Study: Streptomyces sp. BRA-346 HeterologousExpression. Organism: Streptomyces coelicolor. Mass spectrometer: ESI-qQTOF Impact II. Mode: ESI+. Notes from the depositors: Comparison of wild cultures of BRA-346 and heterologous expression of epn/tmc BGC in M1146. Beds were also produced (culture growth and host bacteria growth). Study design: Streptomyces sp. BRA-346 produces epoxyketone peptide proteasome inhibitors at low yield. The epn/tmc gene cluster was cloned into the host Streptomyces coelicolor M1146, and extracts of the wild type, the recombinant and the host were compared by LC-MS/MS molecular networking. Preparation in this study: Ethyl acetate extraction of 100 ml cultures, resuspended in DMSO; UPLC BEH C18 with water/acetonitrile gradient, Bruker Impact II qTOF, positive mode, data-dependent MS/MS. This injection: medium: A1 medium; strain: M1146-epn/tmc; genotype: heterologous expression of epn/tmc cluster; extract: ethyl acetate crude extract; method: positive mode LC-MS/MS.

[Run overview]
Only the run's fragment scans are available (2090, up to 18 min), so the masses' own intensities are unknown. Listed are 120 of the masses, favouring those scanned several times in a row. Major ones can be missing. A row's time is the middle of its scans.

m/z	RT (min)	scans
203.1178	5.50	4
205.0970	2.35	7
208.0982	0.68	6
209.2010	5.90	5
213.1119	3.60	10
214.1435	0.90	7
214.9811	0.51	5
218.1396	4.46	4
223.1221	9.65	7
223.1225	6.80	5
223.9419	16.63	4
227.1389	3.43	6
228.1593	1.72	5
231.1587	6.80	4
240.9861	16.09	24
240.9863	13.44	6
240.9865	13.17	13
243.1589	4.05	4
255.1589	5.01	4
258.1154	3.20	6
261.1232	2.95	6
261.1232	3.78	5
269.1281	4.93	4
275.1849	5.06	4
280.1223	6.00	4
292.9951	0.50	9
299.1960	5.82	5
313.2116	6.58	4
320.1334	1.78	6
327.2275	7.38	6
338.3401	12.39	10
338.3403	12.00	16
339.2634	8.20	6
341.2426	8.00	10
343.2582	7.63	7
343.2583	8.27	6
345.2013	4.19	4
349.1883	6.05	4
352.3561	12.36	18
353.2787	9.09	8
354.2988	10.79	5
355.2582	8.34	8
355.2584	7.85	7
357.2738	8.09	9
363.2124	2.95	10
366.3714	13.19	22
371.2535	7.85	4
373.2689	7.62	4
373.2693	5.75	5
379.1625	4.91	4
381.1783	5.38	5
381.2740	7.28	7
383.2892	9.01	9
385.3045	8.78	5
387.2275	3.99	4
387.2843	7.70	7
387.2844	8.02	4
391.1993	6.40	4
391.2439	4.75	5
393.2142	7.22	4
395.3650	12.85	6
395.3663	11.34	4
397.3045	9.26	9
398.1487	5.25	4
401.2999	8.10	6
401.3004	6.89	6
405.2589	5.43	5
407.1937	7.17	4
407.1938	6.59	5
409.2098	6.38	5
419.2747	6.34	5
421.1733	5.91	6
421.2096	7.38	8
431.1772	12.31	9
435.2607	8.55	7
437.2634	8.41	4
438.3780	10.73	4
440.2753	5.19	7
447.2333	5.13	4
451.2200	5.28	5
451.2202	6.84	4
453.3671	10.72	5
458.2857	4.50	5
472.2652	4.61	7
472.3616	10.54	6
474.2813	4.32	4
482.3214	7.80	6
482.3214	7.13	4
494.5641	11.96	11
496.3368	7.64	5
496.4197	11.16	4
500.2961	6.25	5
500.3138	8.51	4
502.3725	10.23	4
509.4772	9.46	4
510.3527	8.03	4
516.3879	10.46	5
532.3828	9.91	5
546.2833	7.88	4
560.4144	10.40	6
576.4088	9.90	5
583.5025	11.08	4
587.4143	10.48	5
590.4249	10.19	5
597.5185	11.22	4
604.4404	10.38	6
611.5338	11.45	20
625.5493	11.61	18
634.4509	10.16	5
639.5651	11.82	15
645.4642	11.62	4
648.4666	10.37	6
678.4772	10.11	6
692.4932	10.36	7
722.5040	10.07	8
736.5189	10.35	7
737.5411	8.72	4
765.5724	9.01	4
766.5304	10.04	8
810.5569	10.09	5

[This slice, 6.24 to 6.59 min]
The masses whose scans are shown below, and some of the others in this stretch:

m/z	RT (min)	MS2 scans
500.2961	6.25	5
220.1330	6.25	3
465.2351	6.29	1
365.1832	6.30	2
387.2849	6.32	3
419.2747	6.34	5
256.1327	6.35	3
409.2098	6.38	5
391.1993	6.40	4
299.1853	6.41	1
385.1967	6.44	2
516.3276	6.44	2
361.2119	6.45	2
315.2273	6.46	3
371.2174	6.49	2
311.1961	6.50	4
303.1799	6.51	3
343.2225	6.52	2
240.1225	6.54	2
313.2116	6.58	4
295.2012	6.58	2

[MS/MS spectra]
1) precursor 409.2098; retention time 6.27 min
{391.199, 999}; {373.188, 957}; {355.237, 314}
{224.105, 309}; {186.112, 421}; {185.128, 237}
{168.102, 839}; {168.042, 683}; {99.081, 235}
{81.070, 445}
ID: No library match. Formula: undetermined. Precursor loses H2O to 391.199, 2 H2O to 373.188. Fragments with one fitting formula: 81.070 C6H9+.

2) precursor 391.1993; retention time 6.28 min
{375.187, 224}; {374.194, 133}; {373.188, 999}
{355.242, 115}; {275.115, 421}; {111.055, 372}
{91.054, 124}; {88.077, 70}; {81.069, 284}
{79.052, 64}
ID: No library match. Formula candidates: C22H28N2NaO3+ 0.13. Precursor loses H2O to 373.188. Fragments with one fitting formula: 111.055 C5H7N2O+, 88.077 C4H10NO+.

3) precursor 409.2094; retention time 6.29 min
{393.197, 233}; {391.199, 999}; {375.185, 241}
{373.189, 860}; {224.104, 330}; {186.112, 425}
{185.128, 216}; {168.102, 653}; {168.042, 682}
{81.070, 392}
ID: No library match. Formula candidates: C24H29N2O4+ 0.55. The first would be C24H28N2O4 as [M+H]+. If C24H29N2O4+: assigned ions: 391.199 C24H27N2O3+, 373.189 C24H25N2O2+, 186.112 C9H16NO3+, 185.128 C9H17N2O2+, 168.102 C9H14NO2+, 81.070 C6H9+. Precursor loses H2O to 391.199, 2 H2O to 373.189.

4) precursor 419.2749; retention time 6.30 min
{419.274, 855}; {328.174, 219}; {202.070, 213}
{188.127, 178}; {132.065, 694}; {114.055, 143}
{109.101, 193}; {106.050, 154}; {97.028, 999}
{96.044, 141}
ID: Ion C20H39N2O7+, likely [M+H]+ of C20H38N2O7; structure open. (p = 0.87).
Fragment ions:
  96.044 = C5H6NO+
  97.028 = C5H5O2+
  106.050 = C3H8NO3+
  109.101 = C8H13+
  114.055 = C5H8NO2+
  132.065 = C5H10NO3+
  188.127 = C9H18NO3+
  202.070 = C8H12NO5+
  419.274 = precursor

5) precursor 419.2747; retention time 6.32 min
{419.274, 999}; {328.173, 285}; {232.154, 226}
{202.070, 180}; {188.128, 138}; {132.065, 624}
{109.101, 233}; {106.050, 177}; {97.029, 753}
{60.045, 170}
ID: Ion C20H39N2O7+, likely [M+H]+ of C20H38N2O7; structure open. (p = 0.87).
Fragment ions:
  60.045 = C2H6NO+
  97.029 = C5H5O2+
  106.050 = C3H8NO3+
  109.101 = C8H13+
  132.065 = C5H10NO3+
  188.128 = C9H18NO3+
  202.070 = C8H12NO5+
  232.154 = C11H22NO4+
  419.274 = precursor

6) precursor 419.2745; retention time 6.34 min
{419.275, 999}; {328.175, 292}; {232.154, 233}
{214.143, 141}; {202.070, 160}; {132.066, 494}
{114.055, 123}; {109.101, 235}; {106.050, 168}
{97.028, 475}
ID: Ion C20H39N2O7+, likely [M+H]+ of C20H38N2O7; structure open. (p = 0.87).
Fragment ions:
  97.028 = C5H5O2+
  106.050 = C3H8NO3+
  109.101 = C8H13+
  114.055 = C5H8NO2+
  132.066 = C5H10NO3+
  202.070 = C8H12NO5+
  214.143 = C11H20NO3+
  232.154 = C11H22NO4+
  419.275 = precursor

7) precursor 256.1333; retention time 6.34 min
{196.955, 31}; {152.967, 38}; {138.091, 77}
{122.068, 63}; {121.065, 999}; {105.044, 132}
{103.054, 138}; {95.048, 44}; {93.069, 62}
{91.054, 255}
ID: Composition C16H18NO2+; not identified further. (p = 0.99).
Fragment ions:
  91.054 = C7H7+
  93.069 = C7H9+
  95.048 = C6H7O+
  103.054 = C8H7+
  121.065 = C8H9O+
  138.091 = C8H12NO+

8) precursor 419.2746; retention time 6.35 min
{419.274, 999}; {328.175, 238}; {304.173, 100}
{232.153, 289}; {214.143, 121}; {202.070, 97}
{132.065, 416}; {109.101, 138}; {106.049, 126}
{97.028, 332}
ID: Ion C20H39N2O7+, likely [M+H]+ of C20H38N2O7; structure open. (p = 0.86).
Fragment ions:
  97.028 = C5H5O2+
  106.049 = C3H8NO3+
  109.101 = C8H13+
  132.065 = C5H10NO3+
  202.070 = C8H12NO5+
  214.143 = C11H20NO3+
  232.153 = C11H22NO4+
  304.173 = C14H26NO6+
  419.274 = precursor

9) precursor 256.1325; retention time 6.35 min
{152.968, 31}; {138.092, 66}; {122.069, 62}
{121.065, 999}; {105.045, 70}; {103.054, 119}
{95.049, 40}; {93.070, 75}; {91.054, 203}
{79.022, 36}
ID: Composition C16H18NO2+; not identified further. (p = 0.99).
Fragment ions:
  91.054 = C7H7+
  93.070 = C7H9+
  95.049 = C6H7O+
  103.054 = C8H7+
  121.065 = C8H9O+
  138.092 = C8H12NO+

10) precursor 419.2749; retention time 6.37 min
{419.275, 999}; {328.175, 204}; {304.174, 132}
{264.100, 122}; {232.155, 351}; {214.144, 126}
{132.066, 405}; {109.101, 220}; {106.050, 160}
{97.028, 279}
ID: Ion C20H39N2O7+, likely [M+H]+ of C20H38N2O7; structure open. (p = 0.84).
Fragment ions:
  97.028 = C5H5O2+
  106.050 = C3H8NO3+
  109.101 = C8H13+
  132.066 = C5H10NO3+
  214.144 = C11H20NO3+
  232.155 = C11H22NO4+
  304.174 = C14H26NO6+
  419.275 = precursor

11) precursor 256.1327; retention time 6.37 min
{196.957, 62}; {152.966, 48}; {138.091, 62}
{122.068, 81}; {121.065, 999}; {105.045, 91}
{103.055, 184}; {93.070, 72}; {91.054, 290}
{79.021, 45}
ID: Composition C16H18NO2+; not identified further. (p = 0.99).
Fragment ions:
  91.054 = C7H7+
  93.070 = C7H9+
  103.055 = C8H7+
  121.065 = C8H9O+
  138.091 = C8H12NO+

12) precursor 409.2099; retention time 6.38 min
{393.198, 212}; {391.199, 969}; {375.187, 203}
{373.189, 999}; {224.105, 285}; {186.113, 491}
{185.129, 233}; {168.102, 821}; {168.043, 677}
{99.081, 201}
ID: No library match. Formula: undetermined. Precursor loses H2O to 391.199, 2 H2O to 373.189.

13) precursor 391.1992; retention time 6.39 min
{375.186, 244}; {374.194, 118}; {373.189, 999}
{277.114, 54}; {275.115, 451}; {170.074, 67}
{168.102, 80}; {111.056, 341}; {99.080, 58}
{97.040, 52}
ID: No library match. Formula candidates: C24H27N2O3+ 0.59. The first would be C24H26N2O3 as [M+H]+. If C24H27N2O3+: peaks explained: 373.189 C24H25N2O2+, 275.115 C18H15N2O+, 168.102 C9H14NO2+, 111.056 C5H7N2O+, 99.080 C6H11O+, 97.040 C4H5N2O+. Precursor loses H2O to 373.189.

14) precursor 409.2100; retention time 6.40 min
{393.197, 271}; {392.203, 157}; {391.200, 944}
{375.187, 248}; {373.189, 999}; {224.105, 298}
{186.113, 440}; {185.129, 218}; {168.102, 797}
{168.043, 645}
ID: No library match. Formula: undetermined. Precursor loses H2O to 391.200, 2 H2O to 373.189.

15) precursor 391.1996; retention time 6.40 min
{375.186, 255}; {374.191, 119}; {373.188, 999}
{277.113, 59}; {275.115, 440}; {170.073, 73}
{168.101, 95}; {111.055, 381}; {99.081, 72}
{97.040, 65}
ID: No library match. Formula candidates: C24H27N2O3+ 0.84. The first would be C24H26N2O3 as [M+H]+. If C24H27N2O3+: assigned ions: 373.188 C24H25N2O2+, 275.115 C18H15N2O+, 168.101 C9H14NO2+, 111.055 C5H7N2O+, 99.081 C6H11O+, 97.040 C4H5N2O+. Precursor loses H2O to 373.188.

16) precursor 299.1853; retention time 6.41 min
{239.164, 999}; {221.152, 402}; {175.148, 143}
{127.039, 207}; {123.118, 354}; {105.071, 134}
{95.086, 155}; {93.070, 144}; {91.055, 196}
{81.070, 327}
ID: Ion C16H27O5+, likely [M+H]+ of C16H26O5; structure open. (p = 0.87).
Fragment ions:
  81.070 = C6H9+
  91.055 = C7H7+
  93.070 = C7H9+
  95.086 = C7H11+
  105.071 = C8H9+
  123.118 = C9H15+
  127.039 = C6H7O3+
  175.148 = C13H19+
  221.152 = C14H21O2+ loss of C2H6O3
  239.164 = C14H23O3+ loss of C2H4O2

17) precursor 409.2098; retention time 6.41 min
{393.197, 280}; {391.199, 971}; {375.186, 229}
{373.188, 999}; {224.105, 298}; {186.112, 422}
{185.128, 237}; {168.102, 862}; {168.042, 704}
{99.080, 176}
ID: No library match. Formula: undetermined. Precursor loses H2O to 391.199, 2 H2O to 373.188.

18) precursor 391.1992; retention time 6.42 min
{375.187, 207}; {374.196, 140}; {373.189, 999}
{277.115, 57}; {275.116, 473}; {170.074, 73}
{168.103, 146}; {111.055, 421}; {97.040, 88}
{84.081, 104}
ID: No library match. Formula candidates: C16H31N4O5S+ 0.10. Precursor loses H2O to 373.189. Fragments with one fitting formula: 111.055 C5H7N2O+, 97.040 C4H5N2O+, 84.081 C5H10N+.

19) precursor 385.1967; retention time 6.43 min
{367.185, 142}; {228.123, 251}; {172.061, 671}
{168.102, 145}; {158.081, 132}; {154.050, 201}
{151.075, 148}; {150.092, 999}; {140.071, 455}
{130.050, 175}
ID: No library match. Formula candidates: C18H29N2O7+ 0.62. The first would be C18H28N2O7 as [M+H]+. If C18H29N2O7+: fragment formulas: 367.185 C18H27N2O6+, 228.123 C11H18NO4+, 172.061 C7H10NO4+, 168.102 C9H14NO2+, 158.081 C7H12NO3+, 154.050 C7H8NO3+, 151.075 C9H11O2+, 150.092 C9H12NO+, 140.071 C7H10NO2+, 130.050 C5H8NO3+. Precursor loses H2O to 367.185.

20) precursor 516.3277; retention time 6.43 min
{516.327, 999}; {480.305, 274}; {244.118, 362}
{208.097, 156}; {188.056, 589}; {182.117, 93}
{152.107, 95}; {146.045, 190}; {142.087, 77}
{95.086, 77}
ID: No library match. Formula: undetermined. Precursor loses 2 H2O to 480.305. Fragments with one fitting formula: 95.086 C7H11+.

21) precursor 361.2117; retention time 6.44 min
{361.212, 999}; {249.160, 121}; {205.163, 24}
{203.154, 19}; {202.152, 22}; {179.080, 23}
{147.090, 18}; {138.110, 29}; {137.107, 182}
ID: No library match. Formula candidates: C20H29N2O4+ 0.35. Fragments with one fitting formula: 137.107 C8H13N2+.

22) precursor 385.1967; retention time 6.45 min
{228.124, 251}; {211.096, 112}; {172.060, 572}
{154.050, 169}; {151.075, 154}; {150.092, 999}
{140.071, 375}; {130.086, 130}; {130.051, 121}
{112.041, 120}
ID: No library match. Formula candidates: C18H29N2O7+ 0.64. The first would be C18H28N2O7 as [M+H]+. If C18H29N2O7+: assigned ions: 228.124 C11H18NO4+, 211.096 C11H15O4+, 172.060 C7H10NO4+, 154.050 C7H8NO3+, 151.075 C9H11O2+, 150.092 C9H12NO+, 140.071 C7H10NO2+, 130.086 C6H12NO2+, 130.051 C5H8NO3+.

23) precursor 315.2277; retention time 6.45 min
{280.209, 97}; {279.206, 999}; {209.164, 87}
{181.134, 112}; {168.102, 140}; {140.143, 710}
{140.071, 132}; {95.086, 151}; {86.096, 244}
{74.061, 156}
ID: Ion C16H31N2O4+, likely [M+H]+ of C16H30N2O4; structure open. (p = 0.85). Class: Carboxylic acids and derivatives.
Fragment ions:
  74.061 = C3H8NO+
  86.096 = C5H12N+
  95.086 = C7H11+
  140.071 = C7H10NO2+
  140.143 = C9H18N+
  168.102 = C9H14NO2+
  181.134 = C10H17N2O+
  209.164 = C12H21N2O+
  279.206 = C16H27N2O2+ loss of 2 H2O

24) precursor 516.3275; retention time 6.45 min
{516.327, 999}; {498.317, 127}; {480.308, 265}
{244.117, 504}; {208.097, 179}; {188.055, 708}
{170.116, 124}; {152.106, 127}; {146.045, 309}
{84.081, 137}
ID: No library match. Formula: undetermined. Precursor loses H2O to 498.317, 2 H2O to 480.308. Fragments with one fitting formula: 84.081 C5H10N+. Commonly read as 84.081 (lysine or pipecolate immonium), though other structures fit.

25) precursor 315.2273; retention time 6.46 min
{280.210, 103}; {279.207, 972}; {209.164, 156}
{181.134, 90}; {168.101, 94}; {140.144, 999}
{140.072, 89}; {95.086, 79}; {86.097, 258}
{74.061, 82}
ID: Ion C16H31N2O4+, likely [M+H]+ of C16H30N2O4; structure open. (p = 0.86). Class: Carboxylic acids and derivatives.
Fragment ions:
  74.061 = C3H8NO+
  86.097 = C5H12N+
  95.086 = C7H11+
  140.144 = C9H18N+
  168.101 = C9H14NO2+
  181.134 = C10H17N2O+
  209.164 = C12H21N2O+
  279.207 = C16H27N2O2+ loss of 2 H2O

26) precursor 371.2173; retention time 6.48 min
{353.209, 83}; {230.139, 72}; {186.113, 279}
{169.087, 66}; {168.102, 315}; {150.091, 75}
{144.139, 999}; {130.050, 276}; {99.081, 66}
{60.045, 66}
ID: Best ion formula, uncertain: C18H31N2O6+. (p = 0.51).
Fragment ions:
  60.045 = C2H6NO+
  99.081 = C6H11O+
  130.050 = C5H8NO3+
  144.139 = C8H18NO+
  150.091 = C9H12NO+
  168.102 = C9H14NO2+
  169.087 = C9H13O3+
  186.113 = C9H16NO3+
  230.139 = C11H20NO4+
  353.209 = C18H29N2O5+ loss of H2O

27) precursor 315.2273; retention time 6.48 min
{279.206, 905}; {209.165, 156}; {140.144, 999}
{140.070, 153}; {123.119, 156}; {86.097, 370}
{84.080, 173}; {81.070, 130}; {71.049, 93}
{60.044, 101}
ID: Ion C16H31N2O4+, likely [M+H]+ of C16H30N2O4; structure open. (p = 0.85).
Fragment ions:
  60.044 = C2H6NO+
  71.049 = C4H7O+
  81.070 = C6H9+
  84.080 = C5H10N+
  86.097 = C5H12N+
  140.070 = C7H10NO2+
  140.144 = C9H18N+
  209.165 = C12H21N2O+
  279.206 = C16H27N2O2+ loss of 2 H2O

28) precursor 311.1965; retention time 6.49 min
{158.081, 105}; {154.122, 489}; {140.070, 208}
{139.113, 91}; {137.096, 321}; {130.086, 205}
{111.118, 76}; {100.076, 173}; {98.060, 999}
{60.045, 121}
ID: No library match. Formula candidates: C16H27N2O4+ 0.46. Fragments with one fitting formula: 111.118 C8H15+, 60.045 C2H6NO+.

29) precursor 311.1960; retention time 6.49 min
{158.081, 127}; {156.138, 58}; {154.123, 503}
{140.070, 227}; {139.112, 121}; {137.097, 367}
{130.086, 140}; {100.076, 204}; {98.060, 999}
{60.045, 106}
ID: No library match. Formula candidates: C16H27N2O4+ 0.41. Fragments with one fitting formula: 60.045 C2H6NO+.

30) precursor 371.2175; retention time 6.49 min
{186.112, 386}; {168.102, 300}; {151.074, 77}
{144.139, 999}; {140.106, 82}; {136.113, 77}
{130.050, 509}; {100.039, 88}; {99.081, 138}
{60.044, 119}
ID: Best ion formula, uncertain: C18H31N2O6+. (p = 0.51).
Fragment ions:
  60.044 = C2H6NO+
  99.081 = C6H11O+
  100.039 = C4H6NO2+
  130.050 = C5H8NO3+
  136.113 = C9H14N+
  140.106 = C8H14NO+
  144.139 = C8H18NO+
  151.074 = C9H11O2+
  168.102 = C9H14NO2+
  186.112 = C9H16NO3+

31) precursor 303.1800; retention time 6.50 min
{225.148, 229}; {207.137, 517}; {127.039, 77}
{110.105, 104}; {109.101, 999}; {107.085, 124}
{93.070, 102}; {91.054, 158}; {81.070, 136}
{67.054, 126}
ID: Ion C15H27O6+, likely [M+H]+ of C15H26O6; structure open. (p = 0.95).
Fragment ions:
  67.054 = C5H7+
  81.070 = C6H9+
  91.054 = C7H7+
  93.070 = C7H9+
  107.085 = C8H11+
  109.101 = C8H13+
  127.039 = C6H7O3+
  207.137 = C13H19O2+
  225.148 = C13H21O3+ loss of C2H6O3

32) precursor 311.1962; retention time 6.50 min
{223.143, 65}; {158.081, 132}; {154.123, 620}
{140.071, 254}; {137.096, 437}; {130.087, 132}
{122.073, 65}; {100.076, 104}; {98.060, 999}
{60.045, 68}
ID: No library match. Formula candidates: C16H27N2O4+ 0.87. The first would be C16H26N2O4 as [M+H]+. If C16H27N2O4+: assigned product ions: 223.143 C12H19N2O2+, 158.081 C7H12NO3+, 154.123 C9H16NO+, 140.071 C7H10NO2+, 137.096 C9H13O+, 130.087 C6H12NO2+, 100.076 C5H10NO+, 98.060 C5H8NO+, 60.045 C2H6NO+.

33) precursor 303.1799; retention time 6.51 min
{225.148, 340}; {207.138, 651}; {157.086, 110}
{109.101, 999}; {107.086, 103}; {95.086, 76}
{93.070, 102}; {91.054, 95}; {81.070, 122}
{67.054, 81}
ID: Ion C15H27O6+, likely [M+H]+ of C15H26O6; structure open. (p = 0.95).
Fragment ions:
  67.054 = C5H7+
  81.070 = C6H9+
  91.054 = C7H7+
  93.070 = C7H9+
  95.086 = C7H11+
  107.086 = C8H11+
  109.101 = C8H13+
  157.086 = C8H13O3+
  207.138 = C13H19O2+
  225.148 = C13H21O3+ loss of C2H6O3

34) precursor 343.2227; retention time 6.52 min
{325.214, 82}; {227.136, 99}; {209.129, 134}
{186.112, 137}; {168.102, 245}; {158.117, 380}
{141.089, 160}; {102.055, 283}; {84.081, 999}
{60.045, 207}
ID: Ion C17H31N2O5+, likely [M+H]+ of C17H30N2O5; structure open. (p = 0.87). Class: Carboxylic acids and derivatives.
Fragment ions:
  60.045 = C2H6NO+
  84.081 = C5H10N+
  102.055 = C4H8NO2+
  158.117 = C8H16NO2+
  168.102 = C9H14NO2+
  186.112 = C9H16NO3+
  209.129 = C11H17N2O2+
  325.214 = C17H29N2O4+ loss of H2O

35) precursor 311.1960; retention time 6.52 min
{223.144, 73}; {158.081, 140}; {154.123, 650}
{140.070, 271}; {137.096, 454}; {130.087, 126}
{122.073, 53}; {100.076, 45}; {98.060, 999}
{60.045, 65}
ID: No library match. Formula candidates: C16H27N2O4+ 0.86. The first would be C16H26N2O4 as [M+H]+. If C16H27N2O4+: fragments: 223.144 C12H19N2O2+, 158.081 C7H12NO3+, 154.123 C9H16NO+, 140.070 C7H10NO2+, 137.096 C9H13O+, 130.087 C6H12NO2+, 100.076 C5H10NO+, 98.060 C5H8NO+, 60.045 C2H6NO+.

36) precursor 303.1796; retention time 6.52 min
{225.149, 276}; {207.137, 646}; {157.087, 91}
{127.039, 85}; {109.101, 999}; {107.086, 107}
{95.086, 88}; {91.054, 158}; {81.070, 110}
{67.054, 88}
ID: Ion C15H27O6+, likely [M+H]+ of C15H26O6; structure open. (p = 0.95).
Fragment ions:
  67.054 = C5H7+
  81.070 = C6H9+
  91.054 = C7H7+
  95.086 = C7H11+
  107.086 = C8H11+
  109.101 = C8H13+
  127.039 = C6H7O3+
  157.087 = C8H13O3+
  207.137 = C13H19O2+
  225.149 = C13H21O3+ loss of C2H6O3

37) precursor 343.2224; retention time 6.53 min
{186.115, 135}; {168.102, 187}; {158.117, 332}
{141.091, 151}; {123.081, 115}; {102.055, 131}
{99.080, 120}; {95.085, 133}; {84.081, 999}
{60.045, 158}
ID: Ion C17H31N2O5+, likely [M+H]+ of C17H30N2O5; structure open. (p = 0.87). Class: Carboxylic acids and derivatives.
Fragment ions:
  60.045 = C2H6NO+
  84.081 = C5H10N+
  95.085 = C7H11+
  99.080 = C6H11O+
  102.055 = C4H8NO2+
  123.081 = C8H11O+
  141.091 = C8H13O2+
  158.117 = C8H16NO2+
  168.102 = C9H14NO2+

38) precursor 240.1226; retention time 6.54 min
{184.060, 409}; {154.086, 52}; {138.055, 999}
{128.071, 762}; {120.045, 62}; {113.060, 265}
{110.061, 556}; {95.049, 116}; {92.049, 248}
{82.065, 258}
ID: Best ion formula, uncertain: C12H18NO4+. (p = 0.68).
Fragment ions:
  82.065 = C5H8N+
  92.049 = C6H6N+
  95.049 = C6H7O+
  110.061 = C6H8NO+
  113.060 = C6H9O2+
  120.045 = C7H6NO+
  128.071 = C6H10NO2+
  138.055 = C7H8NO2+
  154.086 = C8H12NO2+ loss of C4H6O2
  184.060 = C8H10NO4+ loss of C4H8

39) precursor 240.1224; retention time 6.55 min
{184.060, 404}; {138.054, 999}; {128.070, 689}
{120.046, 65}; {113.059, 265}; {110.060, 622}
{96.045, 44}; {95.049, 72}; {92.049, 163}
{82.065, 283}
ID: Best ion formula, uncertain: C12H18NO4+. (p = 0.68).
Fragment ions:
  82.065 = C5H8N+
  92.049 = C6H6N+
  95.049 = C6H7O+
  96.045 = C5H6NO+
  110.060 = C6H8NO+
  113.059 = C6H9O2+
  120.046 = C7H6NO+
  128.070 = C6H10NO2+
  138.054 = C7H8NO2+
  184.060 = C8H10NO4+ loss of C4H8

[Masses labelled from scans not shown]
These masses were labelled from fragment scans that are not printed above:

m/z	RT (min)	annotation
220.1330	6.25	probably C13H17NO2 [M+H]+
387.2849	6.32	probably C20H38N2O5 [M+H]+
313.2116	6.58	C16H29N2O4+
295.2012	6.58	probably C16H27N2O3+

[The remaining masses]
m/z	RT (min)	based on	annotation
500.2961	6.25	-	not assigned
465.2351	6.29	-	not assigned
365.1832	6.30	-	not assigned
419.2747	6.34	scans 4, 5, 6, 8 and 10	probably C20H38N2O7 [M+H]+
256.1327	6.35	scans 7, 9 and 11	C16H18NO2+
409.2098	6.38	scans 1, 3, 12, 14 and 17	not assigned
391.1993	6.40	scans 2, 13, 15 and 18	not assigned
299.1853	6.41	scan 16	probably C16H26O5 [M+H]+
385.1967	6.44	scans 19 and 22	not assigned
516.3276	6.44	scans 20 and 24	not assigned
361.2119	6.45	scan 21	not assigned
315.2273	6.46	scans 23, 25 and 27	probably C16H30N2O4 [M+H]+
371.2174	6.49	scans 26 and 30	tentatively C18H31N2O6+
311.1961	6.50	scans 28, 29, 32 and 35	not assigned
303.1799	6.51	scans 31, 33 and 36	probably C15H26O6 [M+H]+
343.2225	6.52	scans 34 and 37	probably C17H30N2O5 [M+H]+
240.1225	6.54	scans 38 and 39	tentatively C12H18NO4+